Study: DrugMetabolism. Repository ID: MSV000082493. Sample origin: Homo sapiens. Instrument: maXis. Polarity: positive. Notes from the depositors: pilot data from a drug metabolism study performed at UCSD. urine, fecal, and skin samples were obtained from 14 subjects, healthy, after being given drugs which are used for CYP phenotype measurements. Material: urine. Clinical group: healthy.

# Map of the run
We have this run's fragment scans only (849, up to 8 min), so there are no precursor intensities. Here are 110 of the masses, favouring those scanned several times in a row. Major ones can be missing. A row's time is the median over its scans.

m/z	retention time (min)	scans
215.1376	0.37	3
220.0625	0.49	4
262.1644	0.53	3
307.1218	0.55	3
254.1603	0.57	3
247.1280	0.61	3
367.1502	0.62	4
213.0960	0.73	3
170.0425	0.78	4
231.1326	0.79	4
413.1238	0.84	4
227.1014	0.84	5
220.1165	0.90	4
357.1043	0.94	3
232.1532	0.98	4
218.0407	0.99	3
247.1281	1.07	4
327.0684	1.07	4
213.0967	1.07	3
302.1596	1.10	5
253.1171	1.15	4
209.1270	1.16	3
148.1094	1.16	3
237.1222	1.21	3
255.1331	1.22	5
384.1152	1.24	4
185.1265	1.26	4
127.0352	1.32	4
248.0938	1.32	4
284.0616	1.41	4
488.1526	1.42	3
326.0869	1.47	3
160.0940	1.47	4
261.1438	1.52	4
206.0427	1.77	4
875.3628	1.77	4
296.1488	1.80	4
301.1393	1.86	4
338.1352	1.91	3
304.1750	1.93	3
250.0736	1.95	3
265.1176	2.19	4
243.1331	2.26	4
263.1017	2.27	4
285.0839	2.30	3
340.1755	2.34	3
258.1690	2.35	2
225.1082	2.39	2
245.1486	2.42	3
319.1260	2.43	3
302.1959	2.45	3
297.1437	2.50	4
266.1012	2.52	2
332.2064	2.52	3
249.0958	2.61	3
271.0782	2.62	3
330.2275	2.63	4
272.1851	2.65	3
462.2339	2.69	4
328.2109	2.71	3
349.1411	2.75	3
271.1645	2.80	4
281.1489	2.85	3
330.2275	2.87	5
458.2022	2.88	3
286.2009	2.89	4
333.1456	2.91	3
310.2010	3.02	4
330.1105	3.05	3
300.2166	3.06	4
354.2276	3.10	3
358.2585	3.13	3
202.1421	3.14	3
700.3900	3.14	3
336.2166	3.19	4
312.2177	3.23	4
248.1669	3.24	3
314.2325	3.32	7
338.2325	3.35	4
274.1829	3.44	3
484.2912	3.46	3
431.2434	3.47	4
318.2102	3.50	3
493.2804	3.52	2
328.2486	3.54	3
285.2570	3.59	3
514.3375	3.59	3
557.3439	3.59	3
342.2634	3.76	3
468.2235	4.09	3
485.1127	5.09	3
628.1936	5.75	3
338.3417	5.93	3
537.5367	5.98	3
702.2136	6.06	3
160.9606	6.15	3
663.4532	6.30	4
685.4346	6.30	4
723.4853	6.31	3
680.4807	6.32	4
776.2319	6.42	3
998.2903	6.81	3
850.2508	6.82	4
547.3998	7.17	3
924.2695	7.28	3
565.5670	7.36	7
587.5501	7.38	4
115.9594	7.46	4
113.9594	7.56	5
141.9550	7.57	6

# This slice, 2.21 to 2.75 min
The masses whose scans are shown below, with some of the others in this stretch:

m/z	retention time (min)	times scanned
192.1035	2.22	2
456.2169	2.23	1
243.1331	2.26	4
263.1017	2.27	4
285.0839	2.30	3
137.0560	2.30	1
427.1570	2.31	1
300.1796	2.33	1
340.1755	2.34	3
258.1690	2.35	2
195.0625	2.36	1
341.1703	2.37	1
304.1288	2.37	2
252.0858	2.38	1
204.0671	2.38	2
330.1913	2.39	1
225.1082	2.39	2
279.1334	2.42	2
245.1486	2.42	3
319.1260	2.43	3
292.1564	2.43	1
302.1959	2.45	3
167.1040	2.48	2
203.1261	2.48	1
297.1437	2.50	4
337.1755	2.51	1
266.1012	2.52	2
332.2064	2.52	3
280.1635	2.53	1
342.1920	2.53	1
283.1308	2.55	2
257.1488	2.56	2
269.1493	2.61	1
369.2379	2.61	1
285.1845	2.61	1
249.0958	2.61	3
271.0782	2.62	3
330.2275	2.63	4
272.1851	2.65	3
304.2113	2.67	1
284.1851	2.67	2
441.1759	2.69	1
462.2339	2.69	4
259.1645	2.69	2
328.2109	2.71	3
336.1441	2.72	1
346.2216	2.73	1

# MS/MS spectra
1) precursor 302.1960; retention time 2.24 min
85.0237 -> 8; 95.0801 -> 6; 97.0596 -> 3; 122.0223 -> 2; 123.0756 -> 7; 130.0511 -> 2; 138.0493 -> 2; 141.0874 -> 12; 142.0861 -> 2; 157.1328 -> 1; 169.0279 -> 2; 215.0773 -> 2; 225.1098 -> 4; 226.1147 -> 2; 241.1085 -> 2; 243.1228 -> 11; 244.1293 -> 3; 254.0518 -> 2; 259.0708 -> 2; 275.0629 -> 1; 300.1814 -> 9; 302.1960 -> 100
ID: Ion formula probably C15H28NO5+.

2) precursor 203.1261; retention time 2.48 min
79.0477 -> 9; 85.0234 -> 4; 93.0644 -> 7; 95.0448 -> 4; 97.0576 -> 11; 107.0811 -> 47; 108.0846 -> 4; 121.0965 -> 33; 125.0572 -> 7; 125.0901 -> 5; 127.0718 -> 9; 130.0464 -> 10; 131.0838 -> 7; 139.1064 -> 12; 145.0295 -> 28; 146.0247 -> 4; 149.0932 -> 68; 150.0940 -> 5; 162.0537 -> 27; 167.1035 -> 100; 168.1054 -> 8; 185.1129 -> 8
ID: Ion formula probably C10H19O4+. This scan alone may not settle the call.

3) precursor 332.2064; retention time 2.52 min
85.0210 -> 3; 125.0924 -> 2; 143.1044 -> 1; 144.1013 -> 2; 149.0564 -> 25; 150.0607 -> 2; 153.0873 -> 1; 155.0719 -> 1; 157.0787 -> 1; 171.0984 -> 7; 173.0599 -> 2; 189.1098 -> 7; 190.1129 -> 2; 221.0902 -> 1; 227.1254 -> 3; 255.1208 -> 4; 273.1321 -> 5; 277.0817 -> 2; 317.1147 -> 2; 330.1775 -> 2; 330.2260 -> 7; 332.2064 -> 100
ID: Ion formula probably C16H30NO6+.

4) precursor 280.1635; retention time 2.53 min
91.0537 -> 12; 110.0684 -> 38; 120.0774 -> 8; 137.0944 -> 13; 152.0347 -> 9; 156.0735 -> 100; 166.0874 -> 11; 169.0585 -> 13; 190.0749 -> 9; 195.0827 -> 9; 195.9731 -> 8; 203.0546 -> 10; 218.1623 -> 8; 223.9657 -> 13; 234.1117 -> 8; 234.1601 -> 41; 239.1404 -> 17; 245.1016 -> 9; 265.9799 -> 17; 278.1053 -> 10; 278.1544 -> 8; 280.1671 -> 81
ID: Ion formula probably C14H22N3O3+.

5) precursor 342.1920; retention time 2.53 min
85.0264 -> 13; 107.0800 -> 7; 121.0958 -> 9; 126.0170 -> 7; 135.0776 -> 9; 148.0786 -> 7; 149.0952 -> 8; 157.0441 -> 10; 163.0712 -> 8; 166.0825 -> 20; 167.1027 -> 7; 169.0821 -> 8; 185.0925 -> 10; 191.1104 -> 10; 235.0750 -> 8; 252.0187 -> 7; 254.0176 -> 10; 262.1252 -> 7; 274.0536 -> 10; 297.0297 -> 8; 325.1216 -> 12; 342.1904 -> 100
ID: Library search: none. Formula: undetermined. Small ions: 107.0800 C3H11N2O2+.

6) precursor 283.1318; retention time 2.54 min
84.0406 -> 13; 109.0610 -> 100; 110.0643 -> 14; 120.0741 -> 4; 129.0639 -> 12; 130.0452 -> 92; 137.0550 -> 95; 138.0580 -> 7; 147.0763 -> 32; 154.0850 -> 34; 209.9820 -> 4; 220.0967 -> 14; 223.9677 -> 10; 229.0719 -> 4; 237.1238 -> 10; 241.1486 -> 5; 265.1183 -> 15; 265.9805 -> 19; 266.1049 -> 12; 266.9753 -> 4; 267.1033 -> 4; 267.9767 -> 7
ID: C13H19N2O5+; most likely C13H18N2O5 as [M+H]+. No structure assigned. Estimated probability 0.87.
Fragment ions: 265.1183 = C13H17N2O4+ | 237.1238 = C12H17N2O3+ | 220.0967 = C12H14NO3+ | 154.0850 = C8H12NO2+ | 147.0763 = C5H11N2O3+ | 137.0550 = C3H9N2O4+ | 129.0639 = C5H9N2O2+ | 109.0610 = C2H9N2O3+

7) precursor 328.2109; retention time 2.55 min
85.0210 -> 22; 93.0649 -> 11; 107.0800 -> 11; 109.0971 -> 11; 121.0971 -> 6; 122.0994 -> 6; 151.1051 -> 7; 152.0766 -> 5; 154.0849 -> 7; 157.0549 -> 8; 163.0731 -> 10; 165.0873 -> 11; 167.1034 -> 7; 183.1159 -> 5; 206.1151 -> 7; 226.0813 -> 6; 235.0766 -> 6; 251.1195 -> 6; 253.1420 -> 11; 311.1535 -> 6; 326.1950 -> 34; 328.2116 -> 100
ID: Ion formula probably C17H30NO5+. Another ion of the same compound would help confirm this.

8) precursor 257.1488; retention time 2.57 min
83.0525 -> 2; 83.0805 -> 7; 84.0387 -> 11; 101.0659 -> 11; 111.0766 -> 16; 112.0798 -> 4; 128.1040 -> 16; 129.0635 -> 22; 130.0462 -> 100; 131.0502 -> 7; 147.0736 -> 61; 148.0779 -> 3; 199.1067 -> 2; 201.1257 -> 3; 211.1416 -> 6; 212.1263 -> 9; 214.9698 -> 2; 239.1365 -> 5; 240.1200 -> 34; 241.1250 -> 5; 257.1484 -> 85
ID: C12H21N2O4+; most likely C12H20N2O4 as [M+H]+. No structure assigned. Much of the strong signal is not assigned to this ion.

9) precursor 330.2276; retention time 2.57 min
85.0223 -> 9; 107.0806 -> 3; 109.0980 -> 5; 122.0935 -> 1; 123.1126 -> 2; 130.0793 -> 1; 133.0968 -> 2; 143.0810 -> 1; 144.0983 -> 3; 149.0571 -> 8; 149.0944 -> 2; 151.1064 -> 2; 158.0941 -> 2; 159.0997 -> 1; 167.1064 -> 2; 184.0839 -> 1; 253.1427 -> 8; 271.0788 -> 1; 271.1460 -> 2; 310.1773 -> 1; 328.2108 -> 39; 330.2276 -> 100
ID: Ion formula probably C17H32NO5+. This scan alone may not settle the call.

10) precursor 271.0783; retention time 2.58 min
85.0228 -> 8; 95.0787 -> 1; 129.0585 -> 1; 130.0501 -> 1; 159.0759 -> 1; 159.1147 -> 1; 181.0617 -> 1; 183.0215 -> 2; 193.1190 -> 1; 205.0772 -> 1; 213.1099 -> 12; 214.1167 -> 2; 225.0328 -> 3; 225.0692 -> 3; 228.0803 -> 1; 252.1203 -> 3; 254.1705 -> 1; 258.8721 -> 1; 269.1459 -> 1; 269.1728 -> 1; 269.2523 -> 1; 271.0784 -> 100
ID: Ion formula C10H16NaO7+; adduct and structure open. This scan alone may not settle the call.

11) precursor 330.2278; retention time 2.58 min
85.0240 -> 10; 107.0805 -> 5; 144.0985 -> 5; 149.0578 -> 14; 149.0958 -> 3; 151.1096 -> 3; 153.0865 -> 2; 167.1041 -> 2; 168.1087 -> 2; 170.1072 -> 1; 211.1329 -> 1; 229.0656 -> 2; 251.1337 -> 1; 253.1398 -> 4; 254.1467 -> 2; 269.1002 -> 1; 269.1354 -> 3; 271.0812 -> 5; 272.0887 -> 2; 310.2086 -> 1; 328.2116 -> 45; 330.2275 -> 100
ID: Ion formula probably C17H32NO5+. This scan alone may not settle the call.

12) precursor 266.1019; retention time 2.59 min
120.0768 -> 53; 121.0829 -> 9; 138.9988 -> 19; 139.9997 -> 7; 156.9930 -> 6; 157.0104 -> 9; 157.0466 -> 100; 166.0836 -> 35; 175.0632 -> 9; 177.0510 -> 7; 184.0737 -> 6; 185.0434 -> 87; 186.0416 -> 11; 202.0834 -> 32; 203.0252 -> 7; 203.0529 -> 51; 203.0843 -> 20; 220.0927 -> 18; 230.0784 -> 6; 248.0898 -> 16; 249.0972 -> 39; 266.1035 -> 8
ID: Ion formula probably C13H16NO5+.

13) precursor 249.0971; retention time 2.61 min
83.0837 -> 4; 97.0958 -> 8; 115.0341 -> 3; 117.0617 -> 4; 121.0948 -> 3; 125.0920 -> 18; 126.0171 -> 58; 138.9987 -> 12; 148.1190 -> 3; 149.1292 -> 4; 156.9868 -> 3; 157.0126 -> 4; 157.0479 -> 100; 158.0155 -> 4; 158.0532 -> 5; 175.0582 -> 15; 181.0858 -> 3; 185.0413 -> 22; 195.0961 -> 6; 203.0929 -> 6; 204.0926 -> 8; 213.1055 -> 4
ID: Ion formula probably C10H17O7+. Estimated probability 0.59.
Ranked candidates for C10H16O7 [M+H]+: 5-ethoxy-3-ethoxycarbonyl-3-hydroxy-5-oxopentanoic acid, CCOC(=O)CC(O)(CC(=O)O)C(=O)OCC: 15% | CCOC(=O)CC(O)(CC(=O)OCC)C(=O)O: 4% | other: 81%
Fragment ions: 175.0582 = C7H11O5+ | 157.0479 = C7H9O4+

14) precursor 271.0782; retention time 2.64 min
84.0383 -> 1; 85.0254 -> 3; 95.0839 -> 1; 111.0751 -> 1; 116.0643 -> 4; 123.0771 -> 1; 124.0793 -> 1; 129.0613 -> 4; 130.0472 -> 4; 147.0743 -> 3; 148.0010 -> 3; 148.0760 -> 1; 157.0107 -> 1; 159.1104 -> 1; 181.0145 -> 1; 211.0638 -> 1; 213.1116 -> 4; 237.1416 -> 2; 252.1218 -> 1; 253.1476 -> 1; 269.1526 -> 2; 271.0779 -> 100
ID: Ion formula C10H16NaO7+; adduct and structure open. This scan alone may not settle the call.

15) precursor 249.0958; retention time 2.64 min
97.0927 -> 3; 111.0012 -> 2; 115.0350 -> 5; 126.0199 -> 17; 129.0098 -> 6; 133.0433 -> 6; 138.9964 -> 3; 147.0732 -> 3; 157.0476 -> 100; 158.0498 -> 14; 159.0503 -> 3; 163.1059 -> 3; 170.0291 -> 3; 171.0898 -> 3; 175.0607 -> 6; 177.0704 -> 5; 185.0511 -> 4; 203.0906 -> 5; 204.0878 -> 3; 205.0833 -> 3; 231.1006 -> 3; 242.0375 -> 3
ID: C10H17O7+; most likely C10H16O7 as [M+H]+. No structure assigned. Estimated probability 0.71.
Ranked candidates for C10H16O7 [M+H]+: trimethyl (2R)-2-hydroxybutane-1,2,4-tricarboxylate, COC(=O)CCC(O)(CC(=O)OC)C(=O)OC: 19% | trimethyl 2-hydroxybutane-1,2,3-tricarboxylate, COC(=O)CC(O)(C(=O)OC)C(C)C(=O)OC: 11% | trimethyl 2-methoxypropane-1,2,3-tricarboxylate, COC(=O)CC(CC(=O)OC)(OC)C(=O)OC: 6% | other: 64%
Fragment ions: 203.0906 = C9H15O5+ | 175.0607 = C7H11O5+ | 157.0476 = C7H9O4+

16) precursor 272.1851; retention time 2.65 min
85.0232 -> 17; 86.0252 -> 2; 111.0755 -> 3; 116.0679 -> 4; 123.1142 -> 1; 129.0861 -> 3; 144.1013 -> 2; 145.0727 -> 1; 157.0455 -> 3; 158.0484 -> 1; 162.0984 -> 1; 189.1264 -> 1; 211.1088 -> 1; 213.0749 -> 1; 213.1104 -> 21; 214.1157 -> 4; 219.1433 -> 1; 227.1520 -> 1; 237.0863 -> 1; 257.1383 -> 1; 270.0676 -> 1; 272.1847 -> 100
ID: Ion formula C14H26NO4+; adduct and structure open.

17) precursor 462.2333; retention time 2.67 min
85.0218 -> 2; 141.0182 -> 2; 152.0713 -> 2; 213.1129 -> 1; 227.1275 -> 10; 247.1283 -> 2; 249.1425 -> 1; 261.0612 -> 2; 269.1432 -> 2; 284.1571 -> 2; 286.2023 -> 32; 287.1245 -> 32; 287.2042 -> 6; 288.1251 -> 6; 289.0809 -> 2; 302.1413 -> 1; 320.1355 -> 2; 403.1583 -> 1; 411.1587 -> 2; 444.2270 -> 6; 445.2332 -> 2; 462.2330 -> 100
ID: Ion formula probably C21H36NO10+. May be an in-source fragment.

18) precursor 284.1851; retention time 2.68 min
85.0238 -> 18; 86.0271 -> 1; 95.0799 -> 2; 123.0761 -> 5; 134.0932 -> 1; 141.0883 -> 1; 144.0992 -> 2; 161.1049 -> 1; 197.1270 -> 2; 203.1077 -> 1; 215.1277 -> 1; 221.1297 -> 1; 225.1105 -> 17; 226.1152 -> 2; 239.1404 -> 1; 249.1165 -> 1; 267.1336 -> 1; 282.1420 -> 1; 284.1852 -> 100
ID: Ion formula probably C15H26NO4+. This scan alone may not settle the call.

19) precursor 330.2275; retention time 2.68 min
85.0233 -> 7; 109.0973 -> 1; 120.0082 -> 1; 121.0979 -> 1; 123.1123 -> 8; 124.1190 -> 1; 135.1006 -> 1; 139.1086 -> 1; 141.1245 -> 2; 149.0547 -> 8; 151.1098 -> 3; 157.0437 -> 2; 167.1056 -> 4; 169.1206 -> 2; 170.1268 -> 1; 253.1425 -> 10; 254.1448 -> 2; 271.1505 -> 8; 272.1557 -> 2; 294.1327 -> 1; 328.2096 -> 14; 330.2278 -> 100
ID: Ion formula probably C17H32NO5+.

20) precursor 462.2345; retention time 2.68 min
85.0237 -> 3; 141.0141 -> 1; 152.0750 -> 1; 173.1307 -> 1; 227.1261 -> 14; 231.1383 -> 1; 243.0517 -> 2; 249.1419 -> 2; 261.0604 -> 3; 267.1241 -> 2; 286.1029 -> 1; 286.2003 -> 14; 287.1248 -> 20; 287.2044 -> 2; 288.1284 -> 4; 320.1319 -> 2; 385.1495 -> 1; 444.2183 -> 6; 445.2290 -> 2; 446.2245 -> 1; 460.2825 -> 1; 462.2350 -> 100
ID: Ion formula probably C21H36NO10+. The call may need more than this one scan. Estimated probability 0.69.
Fragment ions: 462.2350 = C21H36NO10+ precursor | 444.2183 = C21H34NO9+ | 385.1495 = C18H25O9+ | 320.1319 = C13H22NO8+ | 286.2003 = C15H28NO4+ | 267.1241 = C14H19O5+ | 261.0604 = C10H13O8+ | 231.1383 = C15H19O2+ | 227.1261 = C12H19O4+ | 173.1307 = C13H17+

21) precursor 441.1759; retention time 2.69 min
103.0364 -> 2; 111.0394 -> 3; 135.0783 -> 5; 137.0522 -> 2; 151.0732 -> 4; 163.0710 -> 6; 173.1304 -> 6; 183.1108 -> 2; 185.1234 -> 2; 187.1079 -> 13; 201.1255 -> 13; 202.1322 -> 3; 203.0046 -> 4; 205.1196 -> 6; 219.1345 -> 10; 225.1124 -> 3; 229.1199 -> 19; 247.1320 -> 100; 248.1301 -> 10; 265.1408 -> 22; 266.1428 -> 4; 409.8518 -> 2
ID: C21H29O10+; most likely C21H28O10 as [M+H]+. No structure assigned. Estimated probability 0.92.
Fragment ions: 265.1408 = C15H21O4+ | 247.1320 = C15H19O3+ | 229.1199 = C15H17O2+ | 205.1196 = C13H17O2+ | 201.1255 = C14H17O+ | 173.1304 = C13H17+ | 151.0732 = C9H11O2+ | 135.0783 = C9H11O+

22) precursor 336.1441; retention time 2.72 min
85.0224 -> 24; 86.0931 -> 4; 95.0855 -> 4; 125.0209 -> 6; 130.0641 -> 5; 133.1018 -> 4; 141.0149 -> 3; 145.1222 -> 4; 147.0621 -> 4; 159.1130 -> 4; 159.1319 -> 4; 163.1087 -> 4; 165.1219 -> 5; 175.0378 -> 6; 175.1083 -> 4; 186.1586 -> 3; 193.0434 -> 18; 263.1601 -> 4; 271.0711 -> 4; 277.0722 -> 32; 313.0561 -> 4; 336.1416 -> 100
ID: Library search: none. Formula: undetermined. Losses from the precursor: C3H9N to 277.0722. Small ions: 95.0855 C7H11+.

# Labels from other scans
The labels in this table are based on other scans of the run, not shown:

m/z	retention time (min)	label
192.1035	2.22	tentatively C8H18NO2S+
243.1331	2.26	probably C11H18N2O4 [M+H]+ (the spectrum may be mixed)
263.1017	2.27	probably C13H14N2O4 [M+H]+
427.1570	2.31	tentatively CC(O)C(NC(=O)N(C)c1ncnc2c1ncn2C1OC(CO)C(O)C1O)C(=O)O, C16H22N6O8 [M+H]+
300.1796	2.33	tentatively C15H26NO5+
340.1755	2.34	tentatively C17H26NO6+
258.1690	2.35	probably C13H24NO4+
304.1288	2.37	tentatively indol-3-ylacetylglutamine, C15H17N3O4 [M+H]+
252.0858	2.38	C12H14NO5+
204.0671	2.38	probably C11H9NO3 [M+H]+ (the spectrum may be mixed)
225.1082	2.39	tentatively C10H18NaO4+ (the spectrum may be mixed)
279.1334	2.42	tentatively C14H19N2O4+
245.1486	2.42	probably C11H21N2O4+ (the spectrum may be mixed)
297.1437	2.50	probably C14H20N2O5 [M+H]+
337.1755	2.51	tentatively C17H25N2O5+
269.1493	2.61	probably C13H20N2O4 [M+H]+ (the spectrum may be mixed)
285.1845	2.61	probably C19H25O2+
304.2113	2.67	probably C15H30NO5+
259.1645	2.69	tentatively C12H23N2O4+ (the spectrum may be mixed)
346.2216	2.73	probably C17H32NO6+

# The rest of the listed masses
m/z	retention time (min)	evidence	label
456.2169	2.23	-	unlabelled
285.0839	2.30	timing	probably [M+Na]+ of the molecule that gives 263.1017 (C13H14N2O4)
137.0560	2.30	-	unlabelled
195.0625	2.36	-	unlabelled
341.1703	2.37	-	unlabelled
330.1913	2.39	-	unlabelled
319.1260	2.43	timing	probably [M+Na]+ of the molecule that gives 297.1437 (C14H20N2O5)
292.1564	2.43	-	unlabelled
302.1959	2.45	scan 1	tentatively C15H28NO5+
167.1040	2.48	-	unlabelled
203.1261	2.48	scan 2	tentatively C10H19O4+
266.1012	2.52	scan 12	tentatively C13H16NO5+
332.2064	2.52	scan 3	tentatively C16H30NO6+
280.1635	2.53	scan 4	tentatively C14H22N3O3+
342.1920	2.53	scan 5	unlabelled
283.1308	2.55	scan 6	probably C13H18N2O5 [M+H]+
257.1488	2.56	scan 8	probably C12H20N2O4 [M+H]+ (the spectrum may be mixed)
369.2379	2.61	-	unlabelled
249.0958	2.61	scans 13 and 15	probably C10H16O7 [M+H]+
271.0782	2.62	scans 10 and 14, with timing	probably [M+Na]+ of the molecule that gives 249.0958 (C10H16O7)
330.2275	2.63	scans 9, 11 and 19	tentatively C17H32NO5+
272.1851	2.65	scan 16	probably C14H26NO4+
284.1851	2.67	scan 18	tentatively C15H26NO4+
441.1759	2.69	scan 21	probably C21H28O10 [M+H]+
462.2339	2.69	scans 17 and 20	tentatively C21H36NO10+
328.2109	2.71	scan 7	tentatively C17H30NO5+
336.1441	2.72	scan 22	unlabelled

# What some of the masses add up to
- At 2.27 min, 2 masses probably come from one molecule, C13H14N2O4: 263.1017 [M+H]+ and 285.0839 [M+Na]+.
- At 2.50 min, 2 masses probably come from one molecule, C14H20N2O5: 297.1437 [M+H]+ and 319.1260 [M+Na]+.
- At 2.61 min, 2 masses probably come from one molecule, C10H16O7: 249.0958 [M+H]+ and 271.0782 [M+Na]+.